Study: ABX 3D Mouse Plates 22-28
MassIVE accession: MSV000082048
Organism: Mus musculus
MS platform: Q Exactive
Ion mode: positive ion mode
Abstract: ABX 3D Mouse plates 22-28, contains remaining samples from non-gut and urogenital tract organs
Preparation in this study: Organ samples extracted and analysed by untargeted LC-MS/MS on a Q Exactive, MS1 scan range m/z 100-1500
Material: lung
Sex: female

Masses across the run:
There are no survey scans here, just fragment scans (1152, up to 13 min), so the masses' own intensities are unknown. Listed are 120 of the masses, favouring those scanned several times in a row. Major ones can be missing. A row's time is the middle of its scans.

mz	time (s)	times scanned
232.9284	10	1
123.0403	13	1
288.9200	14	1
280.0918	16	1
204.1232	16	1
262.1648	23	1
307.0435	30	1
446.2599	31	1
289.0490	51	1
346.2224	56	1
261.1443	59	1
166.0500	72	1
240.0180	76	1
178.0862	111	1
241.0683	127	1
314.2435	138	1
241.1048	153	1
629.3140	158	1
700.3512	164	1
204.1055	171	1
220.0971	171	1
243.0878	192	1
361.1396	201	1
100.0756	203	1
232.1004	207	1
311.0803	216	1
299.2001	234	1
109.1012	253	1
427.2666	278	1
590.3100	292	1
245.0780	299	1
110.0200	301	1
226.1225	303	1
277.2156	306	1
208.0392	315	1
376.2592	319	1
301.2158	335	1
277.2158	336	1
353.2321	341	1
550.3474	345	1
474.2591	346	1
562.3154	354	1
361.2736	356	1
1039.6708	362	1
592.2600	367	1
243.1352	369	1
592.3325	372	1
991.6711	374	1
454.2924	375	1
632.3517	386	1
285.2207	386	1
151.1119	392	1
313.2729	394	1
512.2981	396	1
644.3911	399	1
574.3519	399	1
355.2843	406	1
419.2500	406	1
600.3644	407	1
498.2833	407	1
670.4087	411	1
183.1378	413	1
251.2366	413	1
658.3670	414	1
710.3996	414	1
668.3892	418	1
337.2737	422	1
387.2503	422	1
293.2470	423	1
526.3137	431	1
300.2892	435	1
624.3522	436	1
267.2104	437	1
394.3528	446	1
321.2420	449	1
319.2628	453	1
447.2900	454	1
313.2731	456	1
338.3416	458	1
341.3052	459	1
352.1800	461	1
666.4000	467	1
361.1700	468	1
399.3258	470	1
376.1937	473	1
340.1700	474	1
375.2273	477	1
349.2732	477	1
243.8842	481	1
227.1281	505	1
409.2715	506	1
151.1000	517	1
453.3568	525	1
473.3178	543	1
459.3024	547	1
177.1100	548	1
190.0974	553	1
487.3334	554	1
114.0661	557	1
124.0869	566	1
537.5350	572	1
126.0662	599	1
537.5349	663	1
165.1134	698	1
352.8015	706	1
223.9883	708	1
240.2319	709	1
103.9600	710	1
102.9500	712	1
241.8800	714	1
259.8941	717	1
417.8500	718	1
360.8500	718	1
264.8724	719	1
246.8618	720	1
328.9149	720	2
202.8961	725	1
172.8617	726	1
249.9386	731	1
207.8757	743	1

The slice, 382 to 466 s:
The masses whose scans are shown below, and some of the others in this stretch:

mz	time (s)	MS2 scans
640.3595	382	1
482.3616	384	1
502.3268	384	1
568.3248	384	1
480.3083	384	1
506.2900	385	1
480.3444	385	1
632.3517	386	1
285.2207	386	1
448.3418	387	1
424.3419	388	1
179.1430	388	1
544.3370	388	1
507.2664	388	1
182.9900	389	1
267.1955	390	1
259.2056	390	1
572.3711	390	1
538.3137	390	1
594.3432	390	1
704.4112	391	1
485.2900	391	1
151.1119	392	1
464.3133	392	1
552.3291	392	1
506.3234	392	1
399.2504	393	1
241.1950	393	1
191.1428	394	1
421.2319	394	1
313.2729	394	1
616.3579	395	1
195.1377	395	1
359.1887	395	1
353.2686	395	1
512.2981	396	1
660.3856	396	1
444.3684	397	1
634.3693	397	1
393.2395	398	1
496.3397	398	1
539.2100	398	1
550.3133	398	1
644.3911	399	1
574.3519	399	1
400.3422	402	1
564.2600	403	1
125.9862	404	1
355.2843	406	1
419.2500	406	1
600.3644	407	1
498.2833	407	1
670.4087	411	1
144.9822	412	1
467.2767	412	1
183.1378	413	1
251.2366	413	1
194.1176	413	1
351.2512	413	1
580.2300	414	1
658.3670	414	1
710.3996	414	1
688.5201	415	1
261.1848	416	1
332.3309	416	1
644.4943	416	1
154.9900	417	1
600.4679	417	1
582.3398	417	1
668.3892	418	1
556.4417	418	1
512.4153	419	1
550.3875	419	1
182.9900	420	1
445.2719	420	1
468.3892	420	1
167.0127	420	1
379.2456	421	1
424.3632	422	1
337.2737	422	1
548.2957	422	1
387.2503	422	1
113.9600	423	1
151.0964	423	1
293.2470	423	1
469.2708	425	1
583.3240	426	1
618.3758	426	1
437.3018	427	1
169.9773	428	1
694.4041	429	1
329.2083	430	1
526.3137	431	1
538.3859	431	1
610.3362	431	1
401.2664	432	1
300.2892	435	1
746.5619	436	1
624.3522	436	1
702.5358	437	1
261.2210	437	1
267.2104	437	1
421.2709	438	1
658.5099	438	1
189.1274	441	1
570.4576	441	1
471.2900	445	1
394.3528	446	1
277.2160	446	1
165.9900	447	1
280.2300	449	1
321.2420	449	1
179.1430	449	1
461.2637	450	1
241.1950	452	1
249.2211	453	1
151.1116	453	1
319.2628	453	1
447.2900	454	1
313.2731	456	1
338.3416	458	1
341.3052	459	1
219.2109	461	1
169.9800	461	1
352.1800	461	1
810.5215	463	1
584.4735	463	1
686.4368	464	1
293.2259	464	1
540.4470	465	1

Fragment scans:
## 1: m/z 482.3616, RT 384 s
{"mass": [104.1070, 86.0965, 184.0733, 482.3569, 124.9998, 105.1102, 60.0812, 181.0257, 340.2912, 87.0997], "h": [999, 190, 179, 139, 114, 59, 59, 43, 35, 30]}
[M+H]+ of LPC O-16:0, C24H52NO6P; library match, given at the level the spectrum supports.
Assigned peaks: 482.3569 C24H53NO6P+ (precursor) | 184.0733 C5H15NO4P+ | 124.9998 C2H6O4P+ | 104.1070 C5H14NO+ | 86.0965 C5H12N+ | 60.0812 C3H10N+

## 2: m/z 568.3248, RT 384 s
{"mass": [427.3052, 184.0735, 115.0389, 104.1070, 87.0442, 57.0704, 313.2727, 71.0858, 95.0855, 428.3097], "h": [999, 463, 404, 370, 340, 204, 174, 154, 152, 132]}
Composition C26H51NO10P+; not identified further. Class: Glycerophospholipids.
Assigned peaks: 427.3052 C24H43O6+ | 313.2727 C19H37O3+ | 184.0735 C5H15NO4P+ | 115.0389 C5H7O3+ | 104.1070 C5H14NO+ | 95.0855 C7H11+ | 87.0442 C4H7O2+ | 71.0858 C5H11+ | 57.0704 C4H9+

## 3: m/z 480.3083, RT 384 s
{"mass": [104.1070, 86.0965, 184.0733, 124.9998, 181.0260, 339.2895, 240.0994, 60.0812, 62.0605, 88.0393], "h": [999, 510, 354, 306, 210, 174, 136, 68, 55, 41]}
Composition C23H47NO7P+; not identified further.
Assigned peaks: 339.2895 C21H39O3+ | 240.0994 C8H19NO5P+ | 184.0733 C5H15NO4P+ | 181.0260 C5H10O5P+ | 124.9998 C2H6O4P+ | 104.1070 C5H14NO+ | 88.0393 C3H6NO2+ | 86.0965 C5H12N+ | 62.0605 C2H8NO+ | 60.0812 C3H10N+

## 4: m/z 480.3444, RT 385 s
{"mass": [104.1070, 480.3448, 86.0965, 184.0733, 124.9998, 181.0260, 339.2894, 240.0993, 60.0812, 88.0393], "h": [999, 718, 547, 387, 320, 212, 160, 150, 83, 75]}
Ion C24H51NO6P+, likely [M+H]+ of C24H50NO6P; structure open.
Assigned peaks: 480.3448 C24H51NO6P+ (precursor) | 339.2894 C21H39O3+ | 240.0993 C8H19NO5P+ | 184.0733 C5H15NO4P+ | 181.0260 C5H10O5P+ | 124.9998 C2H6O4P+ | 104.1070 C5H14NO+ | 88.0393 C3H6NO2+ | 86.0965 C5H12N+ | 60.0812 C3H10N+

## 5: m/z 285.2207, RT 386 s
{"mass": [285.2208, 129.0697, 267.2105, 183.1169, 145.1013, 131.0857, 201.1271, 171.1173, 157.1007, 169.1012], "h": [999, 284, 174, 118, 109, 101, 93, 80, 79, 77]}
Composition C20H29O+; not identified further.
Assigned peaks: 285.2208 C20H29O+ (precursor) | 267.2105 C20H27+ (loss of H2O) | 201.1271 C14H17O+ (loss of C6H12) | 183.1169 C14H15+ | 171.1173 C13H15+ | 169.1012 C13H13+ | 157.1007 C12H13+ | 145.1013 C11H13+ | 131.0857 C10H11+ | 129.0697 C10H9+

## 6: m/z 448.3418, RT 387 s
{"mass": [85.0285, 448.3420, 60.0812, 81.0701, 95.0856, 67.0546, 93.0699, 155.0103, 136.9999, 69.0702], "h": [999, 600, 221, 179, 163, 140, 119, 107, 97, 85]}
CAR 20:4, C27H45NO4, [M+H]+ (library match).
Assigned peaks: 448.3420 C27H46NO4+ (precursor) | 95.0856 C7H11+ | 93.0699 C7H9+ | 85.0285 C4H5O2+ | 81.0701 C6H9+ | 69.0702 C5H9+ | 67.0546 C5H7+ | 60.0812 C3H10N+

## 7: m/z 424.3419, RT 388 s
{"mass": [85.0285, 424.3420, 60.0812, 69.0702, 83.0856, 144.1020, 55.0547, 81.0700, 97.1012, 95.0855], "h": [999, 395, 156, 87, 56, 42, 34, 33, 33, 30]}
Composition C25H46NO4+; not identified further. Class: Fatty Acyls.
Assigned peaks: 424.3420 C25H46NO4+ (precursor) | 144.1020 C7H14NO2+ | 85.0285 C4H5O2+ | 83.0856 C6H11+ | 69.0702 C5H9+ | 60.0812 C3H10N+

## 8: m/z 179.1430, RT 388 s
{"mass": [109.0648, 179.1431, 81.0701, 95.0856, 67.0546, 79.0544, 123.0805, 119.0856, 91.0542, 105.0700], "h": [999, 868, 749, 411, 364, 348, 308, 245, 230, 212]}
Composition C12H19O+; not identified further.
Assigned peaks: 179.1431 C12H19O+ (precursor) | 123.0805 C8H11O+ (loss of C4H8) | 119.0856 C9H11+ (loss of C3H8O) | 109.0648 C7H9O+ (loss of C5H10) | 105.0700 C8H9+ (loss of C4H10O) | 95.0856 C7H11+ (loss of C5H8O) | 91.0542 C7H7+ (loss of C5H12O) | 81.0701 C6H9+ (loss of C6H10O) | 79.0544 C6H7+ | 67.0546 C5H7+

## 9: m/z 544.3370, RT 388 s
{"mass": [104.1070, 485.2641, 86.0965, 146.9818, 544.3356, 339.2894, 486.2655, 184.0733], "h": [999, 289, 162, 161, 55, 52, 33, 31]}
C26H52NO7P, seen as [M+Na]+: LPC 18:1. The chain is known only by its carbons and double bonds.
Assigned peaks: 544.3356 C26H52NNaO7P+ (precursor) | 485.2641 C23H43NaO7P+ (loss of C3H9N) | 339.2894 C21H39O3+ | 146.9818 C2H5NaO4P+ | 104.1070 C5H14NO+ | 86.0965 C5H12N+

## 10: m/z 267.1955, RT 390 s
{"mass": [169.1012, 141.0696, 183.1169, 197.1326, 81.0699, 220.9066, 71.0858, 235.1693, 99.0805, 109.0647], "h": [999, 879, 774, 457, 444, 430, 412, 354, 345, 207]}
Composition C16H27O3+; not identified further.
Assigned peaks: 235.1693 C15H23O2+ (loss of CH4O) | 197.1326 C15H17+ | 183.1169 C14H15+ | 169.1012 C13H13+ | 141.0696 C11H9+ | 109.0647 C7H9O+ | 99.0805 C6H11O+ | 81.0699 C6H9+ | 71.0858 C5H11+

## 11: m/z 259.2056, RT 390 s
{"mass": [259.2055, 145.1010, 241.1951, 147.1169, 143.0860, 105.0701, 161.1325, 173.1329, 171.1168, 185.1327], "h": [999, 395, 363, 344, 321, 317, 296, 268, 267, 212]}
Composition C18H27O+; not identified further.
Assigned peaks: 259.2055 C18H27O+ (precursor) | 241.1951 C18H25+ (loss of H2O) | 185.1327 C14H17+ (loss of C4H10O) | 173.1329 C13H17+ (loss of C5H10O) | 171.1168 C13H15+ (loss of C5H12O) | 161.1325 C12H17+ (loss of C6H10O) | 147.1169 C11H15+ | 145.1010 C11H13+ | 143.0860 C11H11+ | 105.0701 C8H9+

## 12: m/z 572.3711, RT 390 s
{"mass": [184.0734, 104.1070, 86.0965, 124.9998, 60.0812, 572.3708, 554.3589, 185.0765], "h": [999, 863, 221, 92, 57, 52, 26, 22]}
Lipid: LPC 22:4 (C30H54NO7P, [M+H]+). The chain is known only by its carbons and double bonds.
Assigned peaks: 572.3708 C30H55NO7P+ (precursor) | 184.0734 C5H15NO4P+ | 124.9998 C2H6O4P+ | 104.1070 C5H14NO+ | 86.0965 C5H12N+ | 60.0812 C3H10N+

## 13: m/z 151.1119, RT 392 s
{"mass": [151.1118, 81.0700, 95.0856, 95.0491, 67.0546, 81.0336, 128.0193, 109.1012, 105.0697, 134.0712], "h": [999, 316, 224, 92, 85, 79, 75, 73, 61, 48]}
Composition C10H15O+; not identified further.
Assigned peaks: 151.1118 C10H15O+ (precursor) | 109.1012 C8H13+ (loss of C2H2O) | 105.0697 C8H9+ (loss of C2H6O) | 95.0856 C7H11+ (loss of C3H4O) | 95.0491 C6H7O+ (loss of C4H8) | 81.0700 C6H9+ (loss of C4H6O) | 81.0336 C5H5O+ (loss of C5H10) | 67.0546 C5H7+ (loss of C5H8O)

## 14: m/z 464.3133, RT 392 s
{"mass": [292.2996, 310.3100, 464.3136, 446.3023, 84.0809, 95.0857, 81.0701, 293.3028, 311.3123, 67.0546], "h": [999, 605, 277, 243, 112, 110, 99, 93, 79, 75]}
Ion C23H47NO6P+, likely [M+H]+ of C23H46NO6P; structure open.
Structure candidates for C23H46NO6P [M+H]+, most likely first: CCCCCC=CCC=CCCCCCCCCNCCOP(=O)(O)OCC(O)CO (in silico) 0.13 | other 0.87
Assigned peaks: 464.3136 C23H47NO6P+ (precursor) | 446.3023 C23H45NO5P+ (loss of H2O) | 310.3100 C20H40NO+ | 292.2996 C20H38N+ | 95.0857 C7H11+ | 84.0809 C5H10N+ | 81.0701 C6H9+ | 67.0546 C5H7+

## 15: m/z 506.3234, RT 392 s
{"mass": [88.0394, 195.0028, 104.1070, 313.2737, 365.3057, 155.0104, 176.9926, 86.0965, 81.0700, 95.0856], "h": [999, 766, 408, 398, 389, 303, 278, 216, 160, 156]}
Composition C25H49NO7P+; not identified further.
Assigned peaks: 365.3057 C23H41O3+ | 313.2737 C19H37O3+ | 155.0104 C3H8O5P+ | 104.1070 C5H14NO+ | 95.0856 C7H11+ | 88.0394 C3H6NO2+ | 86.0965 C5H12N+ | 81.0700 C6H9+

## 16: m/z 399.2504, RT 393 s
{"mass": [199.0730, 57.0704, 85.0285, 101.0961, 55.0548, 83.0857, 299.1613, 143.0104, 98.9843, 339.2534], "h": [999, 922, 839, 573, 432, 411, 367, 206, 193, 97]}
Best structure, with high confidence: Tri(butoxyethyl)phosphate, CCCCOCCOP(=O)(OCCOCCCC)OCCOCCCC (C18H39O7P, [M+H]+).
Structure candidates for C18H39O7P [M+H]+, most likely first: Tri(butoxyethyl)phosphate, CCCCOCCOP(=O)(OCCOCCCC)OCCOCCCC 0.94 | other 0.06
Assigned peaks: 299.1613 C12H28O6P+ (piece *OP(=O)(OCCOCCCC)OCCOCCCC) | 199.0730 C6H16O5P+ | 143.0104 C2H8O5P+ | 101.0961 C6H13O+ (piece *CCOCCCC) | 98.9843 H4O4P+ | 85.0285 C4H5O2+ | 83.0857 C6H11+ | 57.0704 C4H9+ (piece *CCCC) | 55.0548 C4H7+

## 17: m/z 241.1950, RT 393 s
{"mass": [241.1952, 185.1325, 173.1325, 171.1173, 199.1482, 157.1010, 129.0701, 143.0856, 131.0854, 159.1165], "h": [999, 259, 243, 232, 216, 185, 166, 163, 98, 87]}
Composition C18H25+; not identified further.
Assigned peaks: 241.1952 C18H25+ (precursor) | 199.1482 C15H19+ (loss of C3H6) | 185.1325 C14H17+ (loss of C4H8) | 173.1325 C13H17+ (loss of C5H8) | 171.1173 C13H15+ (loss of C5H10) | 159.1165 C12H15+ (loss of C6H10) | 157.1010 C12H13+ (loss of C6H12) | 143.0856 C11H11+ (loss of C7H14) | 131.0854 C10H11+ | 129.0701 C10H9+

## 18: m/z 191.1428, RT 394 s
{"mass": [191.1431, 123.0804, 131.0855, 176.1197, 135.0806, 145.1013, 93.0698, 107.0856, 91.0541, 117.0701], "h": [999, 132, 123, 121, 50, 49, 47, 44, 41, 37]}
Composition C13H19O+; not identified further.
Assigned peaks: 191.1431 C13H19O+ (precursor) | 176.1197 C12H16O+• | 145.1013 C11H13+ (loss of C2H6O) | 135.0806 C9H11O+ (loss of C4H8) | 131.0855 C10H11+ (loss of C3H8O) | 123.0804 C8H11O+ (loss of C5H8) | 117.0701 C9H9+ (loss of C4H10O) | 107.0856 C8H11+ (loss of C5H8O) | 93.0698 C7H9+ (loss of C6H10O) | 91.0541 C7H7+

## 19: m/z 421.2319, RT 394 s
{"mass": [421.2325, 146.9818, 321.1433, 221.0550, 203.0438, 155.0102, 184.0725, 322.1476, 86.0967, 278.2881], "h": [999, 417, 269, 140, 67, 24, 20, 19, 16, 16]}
Appears at about the same time as scan 16, and together they fit one molecule, C18H39O7P, as [M+H]+ there and [M+Na]+ here. The ion is then C18H39NaO7P+.
Structure candidates for C18H39O7P [M+Na]+, most likely first: Tri(butoxyethyl)phosphate, CCCCOCCOP(=O)(OCCOCCCC)OCCOCCCC 0.17 | other 0.83
Assigned peaks: 421.2325 C18H39NaO7P+ (precursor) | 321.1433 C12H27NaO6P+ | 221.0550 C6H15NaO5P+ | 203.0438 C6H13NaO4P+ | 146.9818 C2H5NaO4P+

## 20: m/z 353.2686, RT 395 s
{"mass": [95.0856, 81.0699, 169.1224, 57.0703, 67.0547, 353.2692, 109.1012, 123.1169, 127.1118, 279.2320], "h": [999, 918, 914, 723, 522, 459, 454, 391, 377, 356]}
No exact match. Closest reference: MG 16:1 ([M+H-H2O]+ 311.2581), shifted by +42.0106 (+C2H2O). 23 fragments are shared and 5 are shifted. That gives C21H37O4+. The formula is firmer than the structure.
Assigned peaks: 353.2692 C21H37O4+ (precursor) | 279.2320 C18H31O2+ (loss of C3H6O2) | 169.1224 C10H17O2+ | 127.1118 C8H15O+ | 123.1169 C9H15+ | 109.1012 C8H13+ | 95.0856 C7H11+ | 81.0699 C6H9+ | 67.0547 C5H7+ | 57.0703 C4H9+

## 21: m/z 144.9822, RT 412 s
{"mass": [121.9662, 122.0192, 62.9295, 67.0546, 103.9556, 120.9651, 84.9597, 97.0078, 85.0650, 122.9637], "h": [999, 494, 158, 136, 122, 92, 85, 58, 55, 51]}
Likely inorganic or metal-containing ion.

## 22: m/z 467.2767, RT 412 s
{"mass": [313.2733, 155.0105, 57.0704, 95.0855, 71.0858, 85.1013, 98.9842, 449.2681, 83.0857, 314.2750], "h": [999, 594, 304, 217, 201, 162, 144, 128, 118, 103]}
Ion formula probably C22H44O8P+.
Assigned peaks: 449.2681 C22H42O7P+ (loss of H2O) | 313.2733 C19H37O3+ | 155.0105 C3H8O5P+ | 98.9842 H4O4P+ | 95.0855 C7H11+ | 85.1013 C6H13+ | 83.0857 C6H11+ | 71.0858 C5H11+ | 57.0704 C4H9+

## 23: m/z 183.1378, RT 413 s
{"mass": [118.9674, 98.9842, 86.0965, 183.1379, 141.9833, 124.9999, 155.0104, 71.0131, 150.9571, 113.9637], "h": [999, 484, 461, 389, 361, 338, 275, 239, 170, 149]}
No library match. Formula: undetermined. Small ions: 71.0131 C3H3O2+.

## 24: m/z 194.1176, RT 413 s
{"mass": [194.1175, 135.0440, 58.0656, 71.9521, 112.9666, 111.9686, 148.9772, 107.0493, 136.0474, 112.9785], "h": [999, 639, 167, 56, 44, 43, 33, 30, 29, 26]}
Ion C11H16NO2+, likely [M]+ of C11H16NO2; structure open.
Structure candidates for C11H16NO2 [M]+, most likely first: (4-carboxyphenyl)methyl-trimethylazanium, C[N+](C)(C)Cc1ccc(C(=O)O)cc1 0.48 | (3-carboxyphenyl)methyl-trimethylazanium, C[N+](C)(C)Cc1cccc(C(=O)O)c1 0.03 | other 0.49
Assigned peaks: 194.1175 C11H16NO2+ (precursor) | 135.0440 C8H7O2+ (loss of C3H9N) | 107.0493 C7H7O+ (loss of C4H9NO) | 58.0656 C3H8N+

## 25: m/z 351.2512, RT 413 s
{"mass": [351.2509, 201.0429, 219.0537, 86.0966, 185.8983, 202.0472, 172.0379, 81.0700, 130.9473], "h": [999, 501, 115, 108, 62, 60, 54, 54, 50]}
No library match. Formula: undetermined. Small ions: 86.0966 C5H12N+, 81.0700 C6H9+. Commonly read as 86.0966 (leucine or isoleucine immonium), though other structures fit.

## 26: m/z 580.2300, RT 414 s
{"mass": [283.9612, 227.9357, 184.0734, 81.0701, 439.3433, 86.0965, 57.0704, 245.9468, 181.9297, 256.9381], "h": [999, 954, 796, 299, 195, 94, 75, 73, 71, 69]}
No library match. Formula: undetermined. Small ions: 86.0965 C5H12N+, 81.0701 C6H9+, 57.0704 C4H9+.

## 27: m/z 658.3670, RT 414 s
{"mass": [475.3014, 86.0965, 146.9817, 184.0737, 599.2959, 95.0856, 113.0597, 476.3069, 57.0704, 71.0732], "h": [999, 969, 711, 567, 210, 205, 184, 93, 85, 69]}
Ion formula probably C31H58NNaO10P+.
Assigned peaks: 599.2959 C28H49NaO10P+ (loss of C3H9N) | 146.9817 C2H5NaO4P+ | 113.0597 C6H9O2+ | 95.0856 C7H11+ | 86.0965 C5H12N+ | 57.0704 C4H9+

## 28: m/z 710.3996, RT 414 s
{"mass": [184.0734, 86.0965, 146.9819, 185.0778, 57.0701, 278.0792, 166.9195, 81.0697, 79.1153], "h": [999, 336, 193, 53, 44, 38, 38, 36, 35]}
Ion formula probably C35H62NNaO10P+. This ion alone may not settle the call.
Assigned peaks: 146.9819 C2H5NaO4P+ | 86.0965 C5H12N+ | 57.0701 C4H9+

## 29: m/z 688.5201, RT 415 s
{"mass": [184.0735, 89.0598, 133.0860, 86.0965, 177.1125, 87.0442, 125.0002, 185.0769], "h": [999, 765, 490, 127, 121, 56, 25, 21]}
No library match. Formula: undetermined. Small ions: 133.0860 C6H13O3+, 89.0598 C4H9O2+, 87.0442 C4H7O2+, 86.0965 C5H12N+. Commonly read as 133.0860 (polyethylene glycol unit), 89.0598 (polyethylene glycol unit), though other structures fit.

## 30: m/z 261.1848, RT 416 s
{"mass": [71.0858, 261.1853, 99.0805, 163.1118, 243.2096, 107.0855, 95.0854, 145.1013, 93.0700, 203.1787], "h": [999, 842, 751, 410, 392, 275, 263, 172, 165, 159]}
Tentatively the lipid FA 17:4;O (C17H26O3, [M+H-H2O]+).
Assigned peaks: 261.1853 C17H25O2+ (precursor) | 203.1787 C15H23+ (loss of C2H2O2) | 163.1118 C11H15O+ (loss of C6H10O) | 145.1013 C11H13+ | 107.0855 C8H11+ | 99.0805 C6H11O+ | 95.0854 C7H11+ | 93.0700 C7H9+ | 71.0858 C5H11+

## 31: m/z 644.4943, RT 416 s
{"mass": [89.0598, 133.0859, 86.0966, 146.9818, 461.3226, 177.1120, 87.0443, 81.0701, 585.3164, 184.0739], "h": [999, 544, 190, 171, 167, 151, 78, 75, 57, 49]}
Ion C32H70NO11+, likely [M+NH4]+ of C32H66O11; structure open. Class: Organooxygen compounds.
Structure candidates for C32H66O11 [M+NH4]+, most likely first: CCCCCCCCCCCCOCCOCCOCCOCCOCCOCCOCCOCCOCCOCCO 0.37 | CC(C)CC(C)CC(CC(C)C)OCCOCCOCCOCCOCCOCCOCCOCCOCCOCCO 0.06 | CCCCCCCCCCC(C)OCCOCCOCCOCCOCCOCCOCCOCCOCCOCCO (in silico) 0.04 | other 0.53
Assigned peaks: 177.1120 C8H17O4+ | 133.0859 C6H13O3+ | 89.0598 C4H9O2+ | 87.0443 C4H7O2+ | 81.0701 C6H9+

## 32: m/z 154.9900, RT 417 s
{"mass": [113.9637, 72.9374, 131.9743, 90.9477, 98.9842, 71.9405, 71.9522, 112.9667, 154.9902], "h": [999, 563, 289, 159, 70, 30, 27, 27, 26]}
Likely inorganic or metal-containing ion.

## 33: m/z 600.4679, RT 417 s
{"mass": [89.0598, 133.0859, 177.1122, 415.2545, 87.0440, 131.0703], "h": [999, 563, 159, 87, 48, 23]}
[M+NH4]+ of C30H62O10; probably Polidocanol, CCCCCCCCCCCCOCCOCCOCCOCCOCCOCCOCCOCCOCCO or a near isomer.
Assigned peaks: 415.2545 C18H39O10+ | 177.1122 C8H17O4+ | 133.0859 C6H13O3+ | 89.0598 C4H9O2+ | 87.0440 C4H7O2+

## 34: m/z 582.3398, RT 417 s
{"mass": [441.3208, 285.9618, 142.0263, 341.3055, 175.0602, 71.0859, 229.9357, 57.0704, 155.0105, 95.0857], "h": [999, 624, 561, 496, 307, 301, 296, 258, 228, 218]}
Tentatively the lipid PE 22:1;O2 (C27H52NO10P, [M+H]+). This scan alone may not settle the call.
Assigned peaks: 441.3208 C25H45O6+ | 341.3055 C21H41O3+ | 175.0602 C7H11O5+ | 155.0105 C3H8O5P+ | 142.0263 C2H9NO4P+ | 95.0857 C7H11+ | 71.0859 C5H11+ | 57.0704 C4H9+

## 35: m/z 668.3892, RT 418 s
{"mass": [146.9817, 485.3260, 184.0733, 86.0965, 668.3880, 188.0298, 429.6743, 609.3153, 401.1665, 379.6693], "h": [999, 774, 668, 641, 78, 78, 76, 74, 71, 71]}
Ion formula probably C33H60NNaO9P+.
Assigned peaks: 668.3880 C33H60NNaO9P+ (precursor) | 609.3153 C30H51NaO9P+ (loss of C3H9N) | 146.9817 C2H5NaO4P+ | 86.0965 C5H12N+

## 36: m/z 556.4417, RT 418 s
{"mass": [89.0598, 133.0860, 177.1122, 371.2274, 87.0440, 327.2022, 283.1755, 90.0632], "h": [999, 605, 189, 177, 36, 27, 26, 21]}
[M+NH4]+ of C28H58O9; probably Octaethylene glycol monododecyl ether, CCCCCCCCCCCCOCCOCCOCCOCCOCCOCCOCCOCCO or a near isomer. Class: Organooxygen compounds.
Assigned peaks: 371.2274 C16H35O9+ | 177.1122 C8H17O4+ | 133.0860 C6H13O3+ | 89.0598 C4H9O2+

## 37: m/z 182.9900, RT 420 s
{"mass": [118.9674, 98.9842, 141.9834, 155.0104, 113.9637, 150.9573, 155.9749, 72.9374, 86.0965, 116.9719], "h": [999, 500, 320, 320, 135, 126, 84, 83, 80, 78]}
Likely inorganic or metal-containing ion.

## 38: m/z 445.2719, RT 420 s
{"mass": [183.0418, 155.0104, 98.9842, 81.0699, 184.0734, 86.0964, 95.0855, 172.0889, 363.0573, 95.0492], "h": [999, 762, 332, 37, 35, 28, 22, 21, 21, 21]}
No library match. Formula candidates: C23H42O6P+, score 0.46.

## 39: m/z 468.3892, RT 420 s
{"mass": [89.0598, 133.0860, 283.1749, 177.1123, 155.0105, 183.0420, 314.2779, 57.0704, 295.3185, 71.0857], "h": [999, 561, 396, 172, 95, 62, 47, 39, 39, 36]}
Ion C24H54NO7+, likely [M+NH4]+ of C24H50O7; structure open. Class: Organooxygen compounds.
Structure candidates for C24H50O7 [M+NH4]+, most likely first: Hexaethylene glycol monododecyl ether, CCCCCCCCCCCCOCCOCCOCCOCCOCCOCCO 0.15 | CCCCCCCCCCC(C)OCCOCCOCCOCCOCCOCCO (in silico) 0.05 | CCCCCCCC(CCCC)OCCOCCOCCOCCOCCOCCO 0.04 | other 0.76
Assigned peaks: 283.1749 C12H27O7+

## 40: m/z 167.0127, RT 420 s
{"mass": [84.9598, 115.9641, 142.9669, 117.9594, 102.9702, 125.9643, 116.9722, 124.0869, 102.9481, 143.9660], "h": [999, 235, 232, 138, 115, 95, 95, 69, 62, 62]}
Likely inorganic or metal-containing ion.

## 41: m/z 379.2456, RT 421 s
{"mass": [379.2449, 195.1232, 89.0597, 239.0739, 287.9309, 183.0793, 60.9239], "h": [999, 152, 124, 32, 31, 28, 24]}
Ion formula probably C20H36NaO5+. This ion alone may not settle the call.
Assigned peaks: 379.2449 C20H36NaO5+ (precursor) | 195.1232 C8H19O5+

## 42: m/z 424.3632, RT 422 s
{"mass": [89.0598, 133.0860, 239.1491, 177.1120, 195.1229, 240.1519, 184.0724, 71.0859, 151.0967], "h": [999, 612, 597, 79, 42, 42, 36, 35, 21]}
[M+NH4]+ of C22H46O6; probably Laureth-5, CCCCCCCCCCCCOCCOCCOCCOCCOCCO or a near isomer.
Structure candidates for C22H46O6 [M+NH4]+, most likely first: Laureth-5, CCCCCCCCCCCCOCCOCCOCCOCCOCCO 0.49 | CCCCCCCCCCC(C)OCCOCCOCCOCCOCCO 0.17 | CCCCCCCCCC(CC)OCCOCCOCCOCCOCCO 0.09 | CCCCCCCC(CCCC)OCCOCCOCCOCCOCCO 0.04 | other 0.21
Assigned peaks: 239.1491 C10H23O6+ | 195.1229 C8H19O5+

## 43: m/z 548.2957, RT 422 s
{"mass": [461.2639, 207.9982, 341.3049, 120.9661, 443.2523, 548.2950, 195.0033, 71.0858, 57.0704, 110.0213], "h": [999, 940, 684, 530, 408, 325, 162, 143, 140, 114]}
Tentatively the lipid LPS 18:0 (C24H48NO9P, [M+Na]+).
Assigned peaks: 548.2950 C24H48NNaO9P+ (precursor) | 461.2639 C21H43NaO7P+ (loss of C3H5NO2) | 443.2523 C21H41NaO6P+ | 341.3049 C21H41O3+ | 207.9982 C3H8NNaO6P+ | 195.0033 C3H9NaO6P+ | 110.0213 C3H5NNaO2+ | 71.0858 C5H11+ | 57.0704 C4H9+

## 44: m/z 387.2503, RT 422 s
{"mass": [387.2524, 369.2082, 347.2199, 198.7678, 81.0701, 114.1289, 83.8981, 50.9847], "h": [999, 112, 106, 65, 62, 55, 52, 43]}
Ion formula probably C22H36NaO4+.

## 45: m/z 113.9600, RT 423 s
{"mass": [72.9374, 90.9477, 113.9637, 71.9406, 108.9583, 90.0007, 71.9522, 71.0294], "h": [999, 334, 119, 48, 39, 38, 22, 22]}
Likely inorganic or metal-containing ion.

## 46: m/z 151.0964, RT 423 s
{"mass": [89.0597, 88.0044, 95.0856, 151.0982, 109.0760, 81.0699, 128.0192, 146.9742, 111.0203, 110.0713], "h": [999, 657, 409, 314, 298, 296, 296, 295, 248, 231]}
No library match. Formula: undetermined. Small ions: 110.0713 C5H8N3+, 109.0760 C6H9N2+, 89.0597 C4H9O2+. Commonly read as 110.0713 (histidine immonium), 89.0597 (polyethylene glycol unit), though other structures fit.

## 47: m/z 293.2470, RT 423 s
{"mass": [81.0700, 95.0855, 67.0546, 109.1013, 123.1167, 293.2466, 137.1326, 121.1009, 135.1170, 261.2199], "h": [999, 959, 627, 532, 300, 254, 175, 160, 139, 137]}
Tentatively the lipid FA 18:3 methyl ester (C19H32O2, [M+H]+).
Assigned peaks: 293.2466 C19H33O2+ (precursor) | 137.1326 C10H17+ | 135.1170 C10H15+ | 123.1167 C9H15+ | 121.1009 C9H13+ | 109.1013 C8H13+ | 95.0855 C7H11+ | 81.0700 C6H9+ | 67.0546 C5H7+

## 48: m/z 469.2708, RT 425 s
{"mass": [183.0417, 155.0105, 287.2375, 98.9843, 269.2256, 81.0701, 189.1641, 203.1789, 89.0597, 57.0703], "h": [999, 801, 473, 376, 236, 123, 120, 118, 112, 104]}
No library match. Formula candidates: C25H42O6P+, score 0.54. Top candidate: [M+H]+ of C25H41O6P. Assuming C25H42O6P+: peaks explained: 287.2375 C20H31O+, 269.2256 C20H29+, 203.1789 C15H23+, 189.1641 C14H21+, 183.0417 C5H12O5P+, 155.0105 C3H8O5P+, 98.9843 H4O4P+, 81.0701 C6H9+, 57.0703 C4H9+.

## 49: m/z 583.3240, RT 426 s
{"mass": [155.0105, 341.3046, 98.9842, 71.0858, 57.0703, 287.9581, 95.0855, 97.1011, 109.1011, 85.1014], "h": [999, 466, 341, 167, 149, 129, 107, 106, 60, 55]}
Likely the lipid LPI 18:0 (C27H53O12P, [M+H-H2O]+).
Assigned peaks: 341.3046 C21H41O3+ | 155.0105 C3H8O5P+ | 109.1011 C8H13+ | 98.9842 H4O4P+ | 97.1011 C7H13+ | 95.0855 C7H11+ | 85.1014 C6H13+ | 71.0858 C5H11+ | 57.0703 C4H9+

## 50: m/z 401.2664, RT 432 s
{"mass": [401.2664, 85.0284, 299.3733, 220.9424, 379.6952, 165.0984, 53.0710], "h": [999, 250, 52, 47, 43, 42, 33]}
Composition C23H38NaO4+; not identified further. This ion alone may not settle the call.
Assigned peaks: 401.2664 C23H38NaO4+ (precursor) | 85.0284 C4H5O2+

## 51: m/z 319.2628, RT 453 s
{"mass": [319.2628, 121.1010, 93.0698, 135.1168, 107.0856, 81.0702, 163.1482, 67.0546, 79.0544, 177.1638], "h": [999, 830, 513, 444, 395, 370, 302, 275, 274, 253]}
Composition C21H35O2+; not identified further.
Assigned peaks: 319.2628 C21H35O2+ (precursor) | 177.1638 C13H21+ | 163.1482 C12H19+ | 135.1168 C10H15+ | 121.1010 C9H13+ | 107.0856 C8H11+ | 93.0698 C7H9+ | 81.0702 C6H9+ | 79.0544 C6H7+ | 67.0546 C5H7+

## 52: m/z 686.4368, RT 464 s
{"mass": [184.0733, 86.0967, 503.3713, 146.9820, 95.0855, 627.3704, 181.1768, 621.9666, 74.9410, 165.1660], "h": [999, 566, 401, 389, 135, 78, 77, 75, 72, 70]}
Composition C34H66NNaO9P+; not identified further.
Assigned peaks: 146.9820 C2H5NaO4P+ | 95.0855 C7H11+ | 86.0967 C5H12N+

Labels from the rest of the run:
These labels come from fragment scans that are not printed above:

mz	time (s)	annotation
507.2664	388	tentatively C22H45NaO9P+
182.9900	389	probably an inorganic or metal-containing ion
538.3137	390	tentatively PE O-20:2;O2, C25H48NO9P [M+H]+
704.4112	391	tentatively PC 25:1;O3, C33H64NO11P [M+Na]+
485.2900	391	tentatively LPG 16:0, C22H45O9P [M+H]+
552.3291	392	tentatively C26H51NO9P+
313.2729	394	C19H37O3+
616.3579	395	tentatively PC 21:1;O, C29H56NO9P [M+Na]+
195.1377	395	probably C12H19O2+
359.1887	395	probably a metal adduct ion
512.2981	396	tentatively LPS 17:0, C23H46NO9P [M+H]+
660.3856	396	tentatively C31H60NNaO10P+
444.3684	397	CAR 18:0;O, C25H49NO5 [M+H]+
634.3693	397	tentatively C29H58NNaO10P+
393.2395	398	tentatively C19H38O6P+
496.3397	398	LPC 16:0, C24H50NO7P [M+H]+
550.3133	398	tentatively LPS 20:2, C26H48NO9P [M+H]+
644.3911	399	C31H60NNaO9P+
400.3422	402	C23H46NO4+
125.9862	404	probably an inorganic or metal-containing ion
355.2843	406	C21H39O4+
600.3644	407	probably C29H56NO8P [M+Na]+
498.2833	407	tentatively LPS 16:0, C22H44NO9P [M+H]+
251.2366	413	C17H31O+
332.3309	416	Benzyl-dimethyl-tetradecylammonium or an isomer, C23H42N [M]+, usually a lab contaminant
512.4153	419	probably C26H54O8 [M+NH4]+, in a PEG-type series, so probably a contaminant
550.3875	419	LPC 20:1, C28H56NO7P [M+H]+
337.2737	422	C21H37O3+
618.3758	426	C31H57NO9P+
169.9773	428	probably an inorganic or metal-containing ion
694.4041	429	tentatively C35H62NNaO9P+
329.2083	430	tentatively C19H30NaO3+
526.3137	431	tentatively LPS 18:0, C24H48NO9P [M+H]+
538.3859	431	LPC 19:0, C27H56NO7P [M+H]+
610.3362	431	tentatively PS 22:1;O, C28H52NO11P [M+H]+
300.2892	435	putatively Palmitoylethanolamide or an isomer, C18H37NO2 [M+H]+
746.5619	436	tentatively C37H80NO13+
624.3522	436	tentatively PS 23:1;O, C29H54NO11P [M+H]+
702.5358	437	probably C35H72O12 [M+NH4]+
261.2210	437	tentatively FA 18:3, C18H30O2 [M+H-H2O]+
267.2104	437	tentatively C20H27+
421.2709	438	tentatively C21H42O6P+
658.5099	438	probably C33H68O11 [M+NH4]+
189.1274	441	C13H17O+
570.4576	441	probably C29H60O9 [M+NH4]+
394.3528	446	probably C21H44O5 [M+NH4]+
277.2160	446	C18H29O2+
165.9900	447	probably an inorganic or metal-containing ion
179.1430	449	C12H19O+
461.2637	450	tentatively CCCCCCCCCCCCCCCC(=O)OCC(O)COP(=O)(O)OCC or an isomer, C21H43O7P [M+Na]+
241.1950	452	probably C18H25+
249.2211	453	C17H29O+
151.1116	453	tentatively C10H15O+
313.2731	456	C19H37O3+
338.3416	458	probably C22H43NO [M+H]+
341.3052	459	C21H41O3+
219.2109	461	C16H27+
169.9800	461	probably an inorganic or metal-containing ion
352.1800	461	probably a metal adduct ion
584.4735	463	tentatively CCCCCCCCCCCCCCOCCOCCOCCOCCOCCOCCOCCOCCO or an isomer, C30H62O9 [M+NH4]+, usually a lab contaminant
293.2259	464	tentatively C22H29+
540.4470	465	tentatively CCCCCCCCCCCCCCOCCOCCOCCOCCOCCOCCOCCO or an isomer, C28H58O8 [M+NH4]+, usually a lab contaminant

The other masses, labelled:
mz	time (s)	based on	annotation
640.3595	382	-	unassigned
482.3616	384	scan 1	putatively LPC O-16:0, C24H52NO6P [M+H]+
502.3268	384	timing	probably [M+Na]+ of the molecule that gives 480.3444 (C24H50NO6P)
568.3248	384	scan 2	C26H51NO10P+
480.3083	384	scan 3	C23H47NO7P+
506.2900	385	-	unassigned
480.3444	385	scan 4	probably C24H50NO6P [M+H]+
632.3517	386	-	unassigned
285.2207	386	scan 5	C20H29O+
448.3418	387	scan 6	putatively CAR 20:4, C27H45NO4 [M+H]+
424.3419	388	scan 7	C25H46NO4+
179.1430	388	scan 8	C12H19O+
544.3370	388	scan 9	putatively LPC 18:1, C26H52NO7P [M+Na]+
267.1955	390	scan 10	C16H27O3+
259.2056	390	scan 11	C18H27O+
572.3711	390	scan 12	LPC 22:4, C30H54NO7P [M+H]+
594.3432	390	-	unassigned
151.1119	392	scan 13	C10H15O+
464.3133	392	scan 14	probably C23H46NO6P [M+H]+
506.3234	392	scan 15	C25H49NO7P+
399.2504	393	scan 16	Tri(butoxyethyl)phosphate, C18H39O7P [M+H]+, usually a lab contaminant
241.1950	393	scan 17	C18H25+
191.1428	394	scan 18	C13H19O+
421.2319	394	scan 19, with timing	probably [M+Na]+ of the molecule that gives 399.2504 (Tri(butoxyethyl)phosphate), usually a lab contaminant
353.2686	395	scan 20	C21H37O4+
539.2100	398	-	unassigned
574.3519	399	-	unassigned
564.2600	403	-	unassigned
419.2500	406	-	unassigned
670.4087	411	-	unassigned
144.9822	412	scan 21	probably an inorganic or metal-containing ion
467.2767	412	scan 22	tentatively C22H44O8P+
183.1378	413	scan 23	unassigned
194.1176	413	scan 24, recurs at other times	probably C11H16NO2 [M]+ (perhaps background, or a peak's tail)
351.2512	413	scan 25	unassigned
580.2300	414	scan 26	unassigned
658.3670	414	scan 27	tentatively C31H58NNaO10P+
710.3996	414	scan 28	tentatively C35H62NNaO10P+
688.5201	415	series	probably an ethoxylated polymer, one of a series 44.026 Da apart in neutral mass
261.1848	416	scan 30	tentatively FA 17:4;O, C17H26O3 [M+H-H2O]+
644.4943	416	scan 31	probably C32H66O11 [M+NH4]+, in a PEG-type series, so probably a contaminant
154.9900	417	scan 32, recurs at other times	probably an inorganic or metal-containing ion (perhaps background, or a peak's tail)
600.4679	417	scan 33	likely Polidocanol or an isomer, C30H62O10 [M+NH4]+, usually a lab contaminant
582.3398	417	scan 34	tentatively PE 22:1;O2, C27H52NO10P [M+H]+
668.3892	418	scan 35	tentatively C33H60NNaO9P+
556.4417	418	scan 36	likely Octaethylene glycol monododecyl ether or an isomer, C28H58O9 [M+NH4]+, usually a lab contaminant
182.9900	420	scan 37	probably an inorganic or metal-containing ion
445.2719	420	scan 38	unassigned
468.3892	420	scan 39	probably C24H50O7 [M+NH4]+, in a PEG-type series, so probably a contaminant
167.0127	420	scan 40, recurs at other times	probably an inorganic or metal-containing ion (perhaps background, or a peak's tail)
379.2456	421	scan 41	tentatively C20H36NaO5+
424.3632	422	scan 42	likely Laureth-5 or an isomer, C22H46O6 [M+NH4]+, usually a lab contaminant
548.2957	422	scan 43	tentatively LPS 18:0, C24H48NO9P [M+Na]+
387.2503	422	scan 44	tentatively C22H36NaO4+
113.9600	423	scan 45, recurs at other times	probably an inorganic or metal-containing ion (perhaps background, or a peak's tail)
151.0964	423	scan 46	unassigned
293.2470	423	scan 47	tentatively FA 18:3 methyl ester, C19H32O2 [M+H]+
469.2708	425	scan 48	unassigned
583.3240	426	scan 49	likely LPI 18:0, C27H53O12P [M+H-H2O]+
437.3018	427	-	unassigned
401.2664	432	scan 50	probably C23H38NaO4+
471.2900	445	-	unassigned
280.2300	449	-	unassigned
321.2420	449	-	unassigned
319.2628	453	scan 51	C21H35O2+
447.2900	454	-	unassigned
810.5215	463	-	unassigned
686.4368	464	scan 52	C34H66NNaO9P+

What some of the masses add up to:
- At 385 s, 2 masses probably come from one molecule, C24H50NO6P: 480.3444 [M+H]+ and 502.3268 [M+Na]+.
- At 393 s, 2 masses probably come from one molecule, Tri(butoxyethyl)phosphate (C18H39O7P), usually a lab contaminant: 399.2504 [M+H]+ and 421.2319 [M+Na]+.